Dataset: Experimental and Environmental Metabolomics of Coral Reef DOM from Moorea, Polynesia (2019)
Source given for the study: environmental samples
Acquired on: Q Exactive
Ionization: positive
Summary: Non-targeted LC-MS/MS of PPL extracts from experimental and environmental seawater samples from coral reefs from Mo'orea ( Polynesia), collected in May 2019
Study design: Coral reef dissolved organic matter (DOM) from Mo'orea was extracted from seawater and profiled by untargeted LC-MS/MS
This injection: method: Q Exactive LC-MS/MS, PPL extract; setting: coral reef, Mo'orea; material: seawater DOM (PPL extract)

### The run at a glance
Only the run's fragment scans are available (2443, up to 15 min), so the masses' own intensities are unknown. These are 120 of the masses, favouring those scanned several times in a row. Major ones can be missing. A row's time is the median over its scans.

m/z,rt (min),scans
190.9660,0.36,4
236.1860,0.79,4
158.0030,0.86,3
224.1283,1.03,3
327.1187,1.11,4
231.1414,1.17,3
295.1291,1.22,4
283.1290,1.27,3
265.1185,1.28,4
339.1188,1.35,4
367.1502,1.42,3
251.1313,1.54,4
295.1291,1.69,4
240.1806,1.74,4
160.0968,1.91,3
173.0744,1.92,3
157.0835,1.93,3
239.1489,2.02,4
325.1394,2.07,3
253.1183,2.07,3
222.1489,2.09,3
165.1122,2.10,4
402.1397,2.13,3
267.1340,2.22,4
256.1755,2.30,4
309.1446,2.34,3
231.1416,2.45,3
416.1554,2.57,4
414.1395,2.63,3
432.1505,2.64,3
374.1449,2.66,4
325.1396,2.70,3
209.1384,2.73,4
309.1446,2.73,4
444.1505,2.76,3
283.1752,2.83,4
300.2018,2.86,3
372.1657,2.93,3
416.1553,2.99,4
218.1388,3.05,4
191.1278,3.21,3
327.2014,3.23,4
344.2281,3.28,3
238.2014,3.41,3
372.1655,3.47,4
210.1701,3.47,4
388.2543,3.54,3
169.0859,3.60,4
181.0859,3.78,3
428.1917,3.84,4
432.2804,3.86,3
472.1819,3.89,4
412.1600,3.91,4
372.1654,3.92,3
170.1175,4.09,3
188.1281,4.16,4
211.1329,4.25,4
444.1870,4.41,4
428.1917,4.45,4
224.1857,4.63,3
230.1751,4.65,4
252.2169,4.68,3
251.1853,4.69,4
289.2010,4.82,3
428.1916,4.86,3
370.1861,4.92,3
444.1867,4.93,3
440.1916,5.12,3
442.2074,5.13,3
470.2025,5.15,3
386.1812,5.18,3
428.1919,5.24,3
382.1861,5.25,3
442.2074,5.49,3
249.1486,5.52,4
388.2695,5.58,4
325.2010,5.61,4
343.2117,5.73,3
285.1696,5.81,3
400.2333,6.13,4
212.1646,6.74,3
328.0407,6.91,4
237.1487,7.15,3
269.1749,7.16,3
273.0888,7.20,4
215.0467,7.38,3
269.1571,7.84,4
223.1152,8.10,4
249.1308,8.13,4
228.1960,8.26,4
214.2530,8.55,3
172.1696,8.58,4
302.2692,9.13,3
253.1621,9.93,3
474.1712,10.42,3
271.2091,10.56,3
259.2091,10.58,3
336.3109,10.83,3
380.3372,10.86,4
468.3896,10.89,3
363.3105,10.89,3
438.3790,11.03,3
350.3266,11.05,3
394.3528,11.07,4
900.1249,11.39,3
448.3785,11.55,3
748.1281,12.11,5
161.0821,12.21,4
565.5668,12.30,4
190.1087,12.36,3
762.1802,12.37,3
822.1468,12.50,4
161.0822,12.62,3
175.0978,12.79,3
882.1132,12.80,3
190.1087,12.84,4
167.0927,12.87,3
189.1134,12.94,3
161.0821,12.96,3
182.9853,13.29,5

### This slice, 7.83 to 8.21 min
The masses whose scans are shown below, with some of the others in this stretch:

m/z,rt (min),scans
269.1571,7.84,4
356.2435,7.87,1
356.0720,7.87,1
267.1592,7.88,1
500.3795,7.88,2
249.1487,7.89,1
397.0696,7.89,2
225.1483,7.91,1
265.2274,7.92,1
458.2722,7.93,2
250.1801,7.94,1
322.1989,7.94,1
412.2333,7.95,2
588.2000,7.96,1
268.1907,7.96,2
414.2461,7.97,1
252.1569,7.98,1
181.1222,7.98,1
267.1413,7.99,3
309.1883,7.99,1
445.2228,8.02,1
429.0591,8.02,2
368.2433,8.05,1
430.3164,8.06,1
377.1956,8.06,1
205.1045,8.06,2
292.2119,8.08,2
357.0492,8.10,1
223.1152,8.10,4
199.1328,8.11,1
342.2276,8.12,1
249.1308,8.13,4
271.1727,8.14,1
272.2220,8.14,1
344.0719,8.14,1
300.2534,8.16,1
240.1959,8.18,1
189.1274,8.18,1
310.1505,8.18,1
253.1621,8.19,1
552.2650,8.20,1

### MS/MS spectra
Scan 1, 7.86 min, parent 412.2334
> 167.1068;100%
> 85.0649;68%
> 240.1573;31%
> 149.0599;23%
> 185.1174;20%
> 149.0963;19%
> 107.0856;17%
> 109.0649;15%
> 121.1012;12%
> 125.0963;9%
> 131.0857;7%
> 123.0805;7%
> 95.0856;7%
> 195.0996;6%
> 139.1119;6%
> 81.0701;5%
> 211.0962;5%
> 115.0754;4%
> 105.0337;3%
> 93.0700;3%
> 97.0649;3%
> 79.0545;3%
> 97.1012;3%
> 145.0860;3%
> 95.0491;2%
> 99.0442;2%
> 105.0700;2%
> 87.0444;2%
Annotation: Ion C21H34NO7+, likely [M+NH4]+ of C21H30O7; structure open.
Peaks:
- 211.0962 C11H15O4+
- 185.1174 C10H17O3+
- 167.1068 C10H15O2+
- 149.0963 C10H13O+
- 149.0599 C9H9O2+
- 139.1119 C9H15O+
- 131.0857 C10H11+
- 125.0963 C8H13O+
- 123.0805 C8H11O+
- 121.1012 C9H13+
- 115.0754 C6H11O2+
- 109.0649 C7H9O+
- 107.0856 C8H11+
- 95.0856 C7H11+
- 85.0649 C5H9O+
- 81.0701 C6H9+

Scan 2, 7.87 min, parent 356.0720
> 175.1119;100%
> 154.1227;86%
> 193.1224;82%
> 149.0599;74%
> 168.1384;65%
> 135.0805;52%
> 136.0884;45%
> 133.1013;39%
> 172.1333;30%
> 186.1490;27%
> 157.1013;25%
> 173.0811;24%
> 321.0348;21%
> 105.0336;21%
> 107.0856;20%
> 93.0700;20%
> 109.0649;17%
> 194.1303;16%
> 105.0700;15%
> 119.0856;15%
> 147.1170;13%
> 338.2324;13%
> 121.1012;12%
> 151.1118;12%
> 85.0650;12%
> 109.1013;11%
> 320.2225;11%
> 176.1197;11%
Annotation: Tentative formulas, best first: C16H19ClNO4S+, score 0.35. Losses from the precursor: H2O + NH3 to 321.0348. Small ions: 154.1227 C9H16NO+, 151.1118 C10H15O+, 147.1170 C11H15+, 135.0805 C9H11O+, 133.1013 C10H13+, 121.1012 C9H13+, 119.0856 C9H11+, 109.1013 C8H13+, 109.0649 C7H9O+, 107.0856 C8H11+, 105.0700 C8H9+, 93.0700 C7H9+, 85.0650 C5H9O+.

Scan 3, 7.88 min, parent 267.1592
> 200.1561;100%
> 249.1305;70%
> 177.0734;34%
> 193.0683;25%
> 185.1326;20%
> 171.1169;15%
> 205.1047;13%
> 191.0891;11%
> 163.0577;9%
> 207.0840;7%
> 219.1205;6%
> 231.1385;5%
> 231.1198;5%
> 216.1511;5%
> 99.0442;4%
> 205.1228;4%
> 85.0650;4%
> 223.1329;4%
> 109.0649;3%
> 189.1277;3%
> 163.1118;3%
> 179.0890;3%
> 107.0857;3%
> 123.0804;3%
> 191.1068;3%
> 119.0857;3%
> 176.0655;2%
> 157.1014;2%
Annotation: The ion is C15H23O4+. A better scan would help confirm this.

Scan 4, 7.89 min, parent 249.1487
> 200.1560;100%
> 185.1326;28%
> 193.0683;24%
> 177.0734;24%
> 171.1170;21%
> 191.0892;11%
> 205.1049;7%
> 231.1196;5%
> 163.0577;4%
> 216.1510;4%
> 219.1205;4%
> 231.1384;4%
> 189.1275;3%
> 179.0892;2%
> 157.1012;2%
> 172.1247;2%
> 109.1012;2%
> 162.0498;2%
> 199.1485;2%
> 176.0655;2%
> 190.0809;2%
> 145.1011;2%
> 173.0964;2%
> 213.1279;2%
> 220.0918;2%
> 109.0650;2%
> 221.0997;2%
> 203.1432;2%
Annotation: Ion C15H21O3+, likely [M+H]+ of C15H20O3; structure open.

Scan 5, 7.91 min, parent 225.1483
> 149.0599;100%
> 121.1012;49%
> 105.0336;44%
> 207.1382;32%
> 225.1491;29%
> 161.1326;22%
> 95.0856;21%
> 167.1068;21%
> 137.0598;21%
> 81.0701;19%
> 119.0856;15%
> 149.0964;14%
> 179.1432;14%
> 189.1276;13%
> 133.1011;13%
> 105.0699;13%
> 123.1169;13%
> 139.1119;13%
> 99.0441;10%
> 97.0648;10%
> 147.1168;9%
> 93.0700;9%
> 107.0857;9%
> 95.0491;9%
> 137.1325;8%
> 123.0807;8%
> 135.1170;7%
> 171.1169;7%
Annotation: Ion C13H21O3+, likely [M+H]+ of C13H20O3; structure open.
Peaks:
- 225.1491 C13H21O3+ (precursor)
- 207.1382 C13H19O2+
- 189.1276 C13H17O+
- 179.1432 C12H19O+
- 171.1169 C13H15+
- 167.1068 C10H15O2+
- 161.1326 C12H17+
- 149.0964 C10H13O+
- 147.1168 C11H15+
- 139.1119 C9H15O+
- 137.1325 C10H17+
- 137.0598 C8H9O2+
- 135.1170 C10H15+
- 133.1011 C10H13+
- 123.1169 C9H15+
- 123.0807 C8H11O+
- 121.1012 C9H13+
- 119.0856 C9H11+
- 107.0857 C8H11+
- 105.0699 C8H9+
- 105.0336 C7H5O+
- 99.0441 C5H7O2+
- 97.0648 C6H9O+
- 95.0856 C7H11+
- 95.0491 C6H7O+
- 93.0700 C7H9+
- 81.0701 C6H9+

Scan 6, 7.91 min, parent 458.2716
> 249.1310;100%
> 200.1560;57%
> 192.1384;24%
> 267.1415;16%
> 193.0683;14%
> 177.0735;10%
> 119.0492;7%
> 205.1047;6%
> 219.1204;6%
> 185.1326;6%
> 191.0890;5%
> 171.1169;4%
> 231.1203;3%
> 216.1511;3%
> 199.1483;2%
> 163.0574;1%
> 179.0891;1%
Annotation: Best ion formula, uncertain: C27H40NO3S+.
Peaks:
- 267.1415 C15H23O2S+
- 249.1310 C15H21OS+
- 219.1204 C14H19S+
- 205.1047 C13H17S+
- 200.1560 C15H20+•
- 193.0683 C11H13OS+
- 192.1384 C12H18NO+
- 191.0890 C12H15S+
- 185.1326 C14H17+
- 177.0735 C11H13S+
- 171.1169 C13H15+
- 119.0492 C8H7O+

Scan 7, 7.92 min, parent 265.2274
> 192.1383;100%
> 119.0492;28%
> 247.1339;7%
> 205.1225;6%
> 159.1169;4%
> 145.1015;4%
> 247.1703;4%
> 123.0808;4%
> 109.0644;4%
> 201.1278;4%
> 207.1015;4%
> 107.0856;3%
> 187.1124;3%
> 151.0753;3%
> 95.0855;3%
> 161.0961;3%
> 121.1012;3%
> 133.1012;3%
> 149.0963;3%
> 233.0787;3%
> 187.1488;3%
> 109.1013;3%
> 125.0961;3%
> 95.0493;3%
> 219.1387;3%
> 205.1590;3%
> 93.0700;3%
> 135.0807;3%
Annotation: Best ion formula, uncertain: C16H29N2O+. The call may need more than this one scan.
Peaks:
- 192.1383 C12H18NO+
- 145.1015 C11H13+
- 119.0492 C8H7O+

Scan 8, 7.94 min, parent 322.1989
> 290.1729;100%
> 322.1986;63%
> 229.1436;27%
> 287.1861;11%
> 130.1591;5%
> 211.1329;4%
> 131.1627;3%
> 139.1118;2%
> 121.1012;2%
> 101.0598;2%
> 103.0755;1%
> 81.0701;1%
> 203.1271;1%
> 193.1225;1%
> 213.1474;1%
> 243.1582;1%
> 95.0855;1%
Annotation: Best ion formula, uncertain: C16H29NNaO4+.
Peaks:
- 322.1986 C16H29NNaO4+ (precursor)
- 290.1729 C15H25NNaO3+
- 229.1436 C12H21O4+
- 130.1591 C8H20N+

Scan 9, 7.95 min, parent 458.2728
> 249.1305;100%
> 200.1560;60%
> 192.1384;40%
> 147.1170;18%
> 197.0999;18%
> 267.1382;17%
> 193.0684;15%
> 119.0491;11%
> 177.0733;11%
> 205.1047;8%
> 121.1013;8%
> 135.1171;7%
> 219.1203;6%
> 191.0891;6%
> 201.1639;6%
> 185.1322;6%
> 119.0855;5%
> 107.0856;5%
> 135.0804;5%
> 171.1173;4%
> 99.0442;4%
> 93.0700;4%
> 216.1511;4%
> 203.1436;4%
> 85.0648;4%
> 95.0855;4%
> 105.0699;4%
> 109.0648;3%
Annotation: Best ion formula, uncertain: C27H40NO3S+.
Peaks:
- 267.1382 C18H19O2+
- 249.1305 C15H21OS+
- 219.1203 C14H19S+
- 205.1047 C13H17S+
- 201.1639 C15H21+
- 200.1560 C15H20+•
- 197.0999 C11H17OS+
- 193.0684 C11H13OS+
- 192.1384 C12H18NO+
- 191.0891 C12H15S+
- 185.1322 C14H17+
- 177.0733 C11H13S+
- 171.1173 C13H15+
- 147.1170 C11H15+
- 135.1171 C10H15+
- 135.0804 C9H11O+
- 121.1013 C9H13+
- 119.0855 C9H11+
- 119.0491 C8H7O+
- 107.0856 C8H11+
- 99.0442 C5H7O2+
- 93.0700 C7H9+

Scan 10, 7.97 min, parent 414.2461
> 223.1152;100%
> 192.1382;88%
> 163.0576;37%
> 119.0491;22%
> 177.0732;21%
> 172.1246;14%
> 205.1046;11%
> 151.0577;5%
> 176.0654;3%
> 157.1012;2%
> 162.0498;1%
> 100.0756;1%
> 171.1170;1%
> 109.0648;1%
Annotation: Tentative formulas, best first: C25H36NO2S+, score 0.90. Top candidate: [M+H]+ of C25H35NO2S. Under C25H36NO2S+: fragments: 223.1152 C13H19OS+, 205.1046 C13H17S+, 192.1382 C12H18NO+, 177.0732 C11H13S+, 163.0576 C10H11S+, 151.0577 C9H11S+, 119.0491 C8H7O+.

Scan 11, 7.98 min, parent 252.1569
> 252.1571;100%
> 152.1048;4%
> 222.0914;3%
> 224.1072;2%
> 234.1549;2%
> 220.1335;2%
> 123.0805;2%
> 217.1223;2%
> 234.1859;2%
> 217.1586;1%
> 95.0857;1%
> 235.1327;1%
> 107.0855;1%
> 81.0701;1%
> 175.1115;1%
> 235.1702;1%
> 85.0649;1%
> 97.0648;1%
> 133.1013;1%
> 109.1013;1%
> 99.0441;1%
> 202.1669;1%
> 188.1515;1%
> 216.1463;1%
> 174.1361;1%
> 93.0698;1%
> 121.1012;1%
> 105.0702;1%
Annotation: Best ion formula, uncertain: C12H23NNaO3+. A better scan would help confirm this.

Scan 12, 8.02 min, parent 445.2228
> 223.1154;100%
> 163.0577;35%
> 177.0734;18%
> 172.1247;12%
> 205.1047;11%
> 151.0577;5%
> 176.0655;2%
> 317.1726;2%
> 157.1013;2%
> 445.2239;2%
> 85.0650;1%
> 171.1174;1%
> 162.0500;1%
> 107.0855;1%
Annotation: Best ion formula, uncertain: C26H37O2S2+.
Peaks:
- 445.2239 C26H37O2S2+ (precursor)
- 223.1154 C13H19OS+
- 205.1047 C13H17S+
- 177.0734 C11H13S+
- 172.1247 C13H16+•
- 163.0577 C10H11S+
- 151.0577 C9H11S+

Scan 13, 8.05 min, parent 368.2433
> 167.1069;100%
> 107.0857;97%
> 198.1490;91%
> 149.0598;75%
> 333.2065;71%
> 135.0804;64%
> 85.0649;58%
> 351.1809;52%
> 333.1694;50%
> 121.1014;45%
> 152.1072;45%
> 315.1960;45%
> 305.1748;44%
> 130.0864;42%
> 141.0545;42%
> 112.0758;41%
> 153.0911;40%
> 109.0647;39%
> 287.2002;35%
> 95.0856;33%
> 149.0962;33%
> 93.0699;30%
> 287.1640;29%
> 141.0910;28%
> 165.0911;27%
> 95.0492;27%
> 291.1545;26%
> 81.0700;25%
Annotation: Best ion formula, uncertain: C20H34NO5+.
Peaks:
- 333.2065 C20H29O4+
- 315.1960 C20H27O3+
- 305.1748 C18H25O4+
- 287.2002 C19H27O2+
- 287.1640 C18H23O3+
- 198.1490 C11H20NO2+
- 167.1069 C10H15O2+
- 165.0911 C10H13O2+
- 153.0911 C9H13O2+
- 152.1072 C9H14NO+
- 149.0962 C10H13O+
- 149.0598 C9H9O2+
- 141.0910 C8H13O2+
- 141.0545 C7H9O3+
- 135.0804 C9H11O+
- 121.1014 C9H13+
- 109.0647 C7H9O+
- 107.0857 C8H11+
- 95.0856 C7H11+
- 95.0492 C6H7O+
- 93.0699 C7H9+
- 85.0649 C5H9O+
- 81.0700 C6H9+

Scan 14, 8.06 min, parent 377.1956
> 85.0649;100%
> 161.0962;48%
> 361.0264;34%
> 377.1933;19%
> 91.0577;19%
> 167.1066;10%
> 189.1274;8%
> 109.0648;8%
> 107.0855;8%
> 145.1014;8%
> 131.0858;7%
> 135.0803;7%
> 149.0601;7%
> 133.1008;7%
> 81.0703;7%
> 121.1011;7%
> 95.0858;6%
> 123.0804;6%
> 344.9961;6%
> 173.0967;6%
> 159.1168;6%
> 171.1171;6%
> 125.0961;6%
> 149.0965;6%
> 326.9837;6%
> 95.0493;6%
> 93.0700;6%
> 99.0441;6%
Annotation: Ion C21H29O6+, likely [M+H]+ of C21H28O6; structure open.
Peaks:
- 377.1933 C21H29O6+ (precursor)
- 189.1274 C13H17O+
- 173.0967 C12H13O+
- 171.1171 C13H15+
- 167.1066 C10H15O2+
- 161.0962 C11H13O+
- 159.1168 C12H15+
- 149.0965 C10H13O+
- 149.0601 C9H9O2+
- 145.1014 C11H13+
- 135.0803 C9H11O+
- 133.1008 C10H13+
- 131.0858 C10H11+
- 125.0961 C8H13O+
- 123.0804 C8H11O+
- 121.1011 C9H13+
- 109.0648 C7H9O+
- 107.0855 C8H11+
- 99.0441 C5H7O2+
- 95.0858 C7H11+
- 95.0493 C6H7O+
- 93.0700 C7H9+
- 85.0649 C5H9O+
- 81.0703 C6H9+

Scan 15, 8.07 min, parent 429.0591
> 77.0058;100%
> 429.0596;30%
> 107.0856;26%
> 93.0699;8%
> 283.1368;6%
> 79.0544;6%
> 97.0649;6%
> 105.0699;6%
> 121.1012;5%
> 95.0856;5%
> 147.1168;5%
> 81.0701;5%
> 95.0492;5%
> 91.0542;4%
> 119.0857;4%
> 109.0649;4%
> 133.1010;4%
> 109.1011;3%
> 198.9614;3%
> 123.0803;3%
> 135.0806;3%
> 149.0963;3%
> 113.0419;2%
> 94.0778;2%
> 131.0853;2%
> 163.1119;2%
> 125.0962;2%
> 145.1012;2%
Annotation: Tentative formulas, best first: C16H22BrN4O3S+, score 0.30. Small ions: 147.1168 C11H15+, 121.1012 C9H13+, 107.0856 C8H11+, 105.0699 C8H9+, 97.0649 C6H9O+, 95.0856 C7H11+, 93.0699 C7H9+, 79.0544 C6H7+.

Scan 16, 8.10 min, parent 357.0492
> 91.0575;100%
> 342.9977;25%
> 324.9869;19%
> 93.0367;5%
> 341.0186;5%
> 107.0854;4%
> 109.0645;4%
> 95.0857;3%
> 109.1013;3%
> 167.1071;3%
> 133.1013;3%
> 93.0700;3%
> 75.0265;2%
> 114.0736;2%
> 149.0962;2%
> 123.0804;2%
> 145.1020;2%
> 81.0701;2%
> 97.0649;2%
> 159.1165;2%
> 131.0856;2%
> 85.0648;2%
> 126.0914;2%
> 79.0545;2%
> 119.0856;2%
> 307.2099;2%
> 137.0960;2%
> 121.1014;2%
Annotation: Tentative formulas, best first: C15H18ClN2O2S2+, score 0.44.

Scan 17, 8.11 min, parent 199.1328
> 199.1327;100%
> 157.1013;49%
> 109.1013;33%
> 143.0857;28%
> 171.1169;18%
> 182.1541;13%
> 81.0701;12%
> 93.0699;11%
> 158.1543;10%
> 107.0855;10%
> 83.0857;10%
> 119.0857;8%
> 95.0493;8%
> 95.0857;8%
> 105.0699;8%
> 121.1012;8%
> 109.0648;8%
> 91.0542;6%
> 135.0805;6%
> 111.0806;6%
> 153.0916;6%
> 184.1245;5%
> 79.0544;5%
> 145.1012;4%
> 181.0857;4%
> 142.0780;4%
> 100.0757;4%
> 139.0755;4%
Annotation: Ion C11H19O3+, likely [M+H]+ of C11H18O3; structure open.
Peaks:
- 199.1327 C11H19O3+ (precursor)
- 153.0916 C9H13O2+
- 145.1012 C11H13+
- 139.0755 C8H11O2+
- 135.0805 C9H11O+
- 121.1012 C9H13+
- 119.0857 C9H11+
- 111.0806 C7H11O+
- 109.1013 C8H13+
- 109.0648 C7H9O+
- 107.0855 C8H11+
- 105.0699 C8H9+
- 95.0857 C7H11+
- 95.0493 C6H7O+
- 93.0699 C7H9+
- 91.0542 C7H7+
- 83.0857 C6H11+
- 81.0701 C6H9+
- 79.0544 C6H7+

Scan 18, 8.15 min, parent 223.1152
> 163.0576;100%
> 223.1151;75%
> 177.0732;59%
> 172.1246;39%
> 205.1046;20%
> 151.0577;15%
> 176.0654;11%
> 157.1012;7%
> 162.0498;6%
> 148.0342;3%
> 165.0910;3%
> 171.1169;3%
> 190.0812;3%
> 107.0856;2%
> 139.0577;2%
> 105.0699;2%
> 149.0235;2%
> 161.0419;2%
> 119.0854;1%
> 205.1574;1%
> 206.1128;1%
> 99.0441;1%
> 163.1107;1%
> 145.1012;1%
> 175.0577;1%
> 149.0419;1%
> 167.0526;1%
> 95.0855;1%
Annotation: The ion is C13H19OS+. Class: Thiophenols.
Peaks:
- 223.1151 C13H19OS+ (precursor)
- 205.1046 C13H17S+
- 177.0732 C11H13S+
- 176.0654 C11H12S+•
- 172.1246 C13H16+•
- 163.0576 C10H11S+
- 157.1012 C12H13+
- 151.0577 C9H11S+

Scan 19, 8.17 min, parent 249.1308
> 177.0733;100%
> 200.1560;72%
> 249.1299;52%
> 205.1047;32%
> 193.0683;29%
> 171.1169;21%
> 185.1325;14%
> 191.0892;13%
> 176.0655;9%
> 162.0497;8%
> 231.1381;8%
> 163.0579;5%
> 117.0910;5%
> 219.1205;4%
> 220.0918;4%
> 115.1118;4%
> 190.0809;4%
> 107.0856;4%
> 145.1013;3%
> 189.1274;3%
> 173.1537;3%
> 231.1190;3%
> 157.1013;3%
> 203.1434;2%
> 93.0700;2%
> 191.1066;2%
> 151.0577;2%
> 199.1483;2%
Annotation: Best ion formula, uncertain: C15H21OS+.
Peaks:
- 249.1299 C15H21OS+ (precursor)
- 205.1047 C13H17S+
- 200.1560 C15H20+•
- 193.0683 C11H13OS+
- 191.0892 C12H15S+
- 185.1325 C14H17+
- 177.0733 C11H13S+
- 171.1169 C13H15+
- 163.0579 C10H11S+

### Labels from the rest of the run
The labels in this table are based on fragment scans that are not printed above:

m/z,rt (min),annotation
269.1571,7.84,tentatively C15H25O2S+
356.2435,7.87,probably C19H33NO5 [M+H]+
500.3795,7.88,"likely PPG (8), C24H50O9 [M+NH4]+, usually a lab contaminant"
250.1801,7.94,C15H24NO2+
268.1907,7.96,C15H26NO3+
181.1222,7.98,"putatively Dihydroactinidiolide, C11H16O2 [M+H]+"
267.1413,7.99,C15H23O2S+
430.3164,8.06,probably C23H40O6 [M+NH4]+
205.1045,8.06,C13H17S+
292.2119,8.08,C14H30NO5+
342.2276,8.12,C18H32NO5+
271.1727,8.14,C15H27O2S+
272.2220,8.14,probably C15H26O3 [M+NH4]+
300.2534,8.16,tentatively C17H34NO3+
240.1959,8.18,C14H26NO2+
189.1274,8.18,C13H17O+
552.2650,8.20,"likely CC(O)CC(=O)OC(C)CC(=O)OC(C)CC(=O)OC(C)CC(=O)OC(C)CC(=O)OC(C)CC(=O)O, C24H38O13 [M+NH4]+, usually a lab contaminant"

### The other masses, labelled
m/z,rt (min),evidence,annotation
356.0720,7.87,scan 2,not assigned
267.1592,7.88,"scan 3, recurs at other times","probably C15H23O4+ (perhaps background, or a peak's tail)"
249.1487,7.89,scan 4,probably C15H20O3 [M+H]+
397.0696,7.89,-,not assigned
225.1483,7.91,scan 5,probably C13H20O3 [M+H]+
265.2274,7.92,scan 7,tentatively C16H29N2O+
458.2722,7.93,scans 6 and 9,tentatively C27H40NO3S+
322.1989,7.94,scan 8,tentatively C16H29NNaO4+
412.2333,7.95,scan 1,probably C21H30O7 [M+NH4]+
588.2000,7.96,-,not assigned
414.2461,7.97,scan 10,not assigned
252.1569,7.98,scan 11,tentatively C12H23NNaO3+
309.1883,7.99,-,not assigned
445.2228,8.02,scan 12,tentatively C26H37O2S2+
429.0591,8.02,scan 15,not assigned
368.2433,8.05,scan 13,tentatively C20H34NO5+
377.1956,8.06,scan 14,probably C21H28O6 [M+H]+
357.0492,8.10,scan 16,not assigned
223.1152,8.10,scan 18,C13H19OS+
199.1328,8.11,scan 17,probably C11H18O3 [M+H]+
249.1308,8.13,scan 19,tentatively C15H21OS+
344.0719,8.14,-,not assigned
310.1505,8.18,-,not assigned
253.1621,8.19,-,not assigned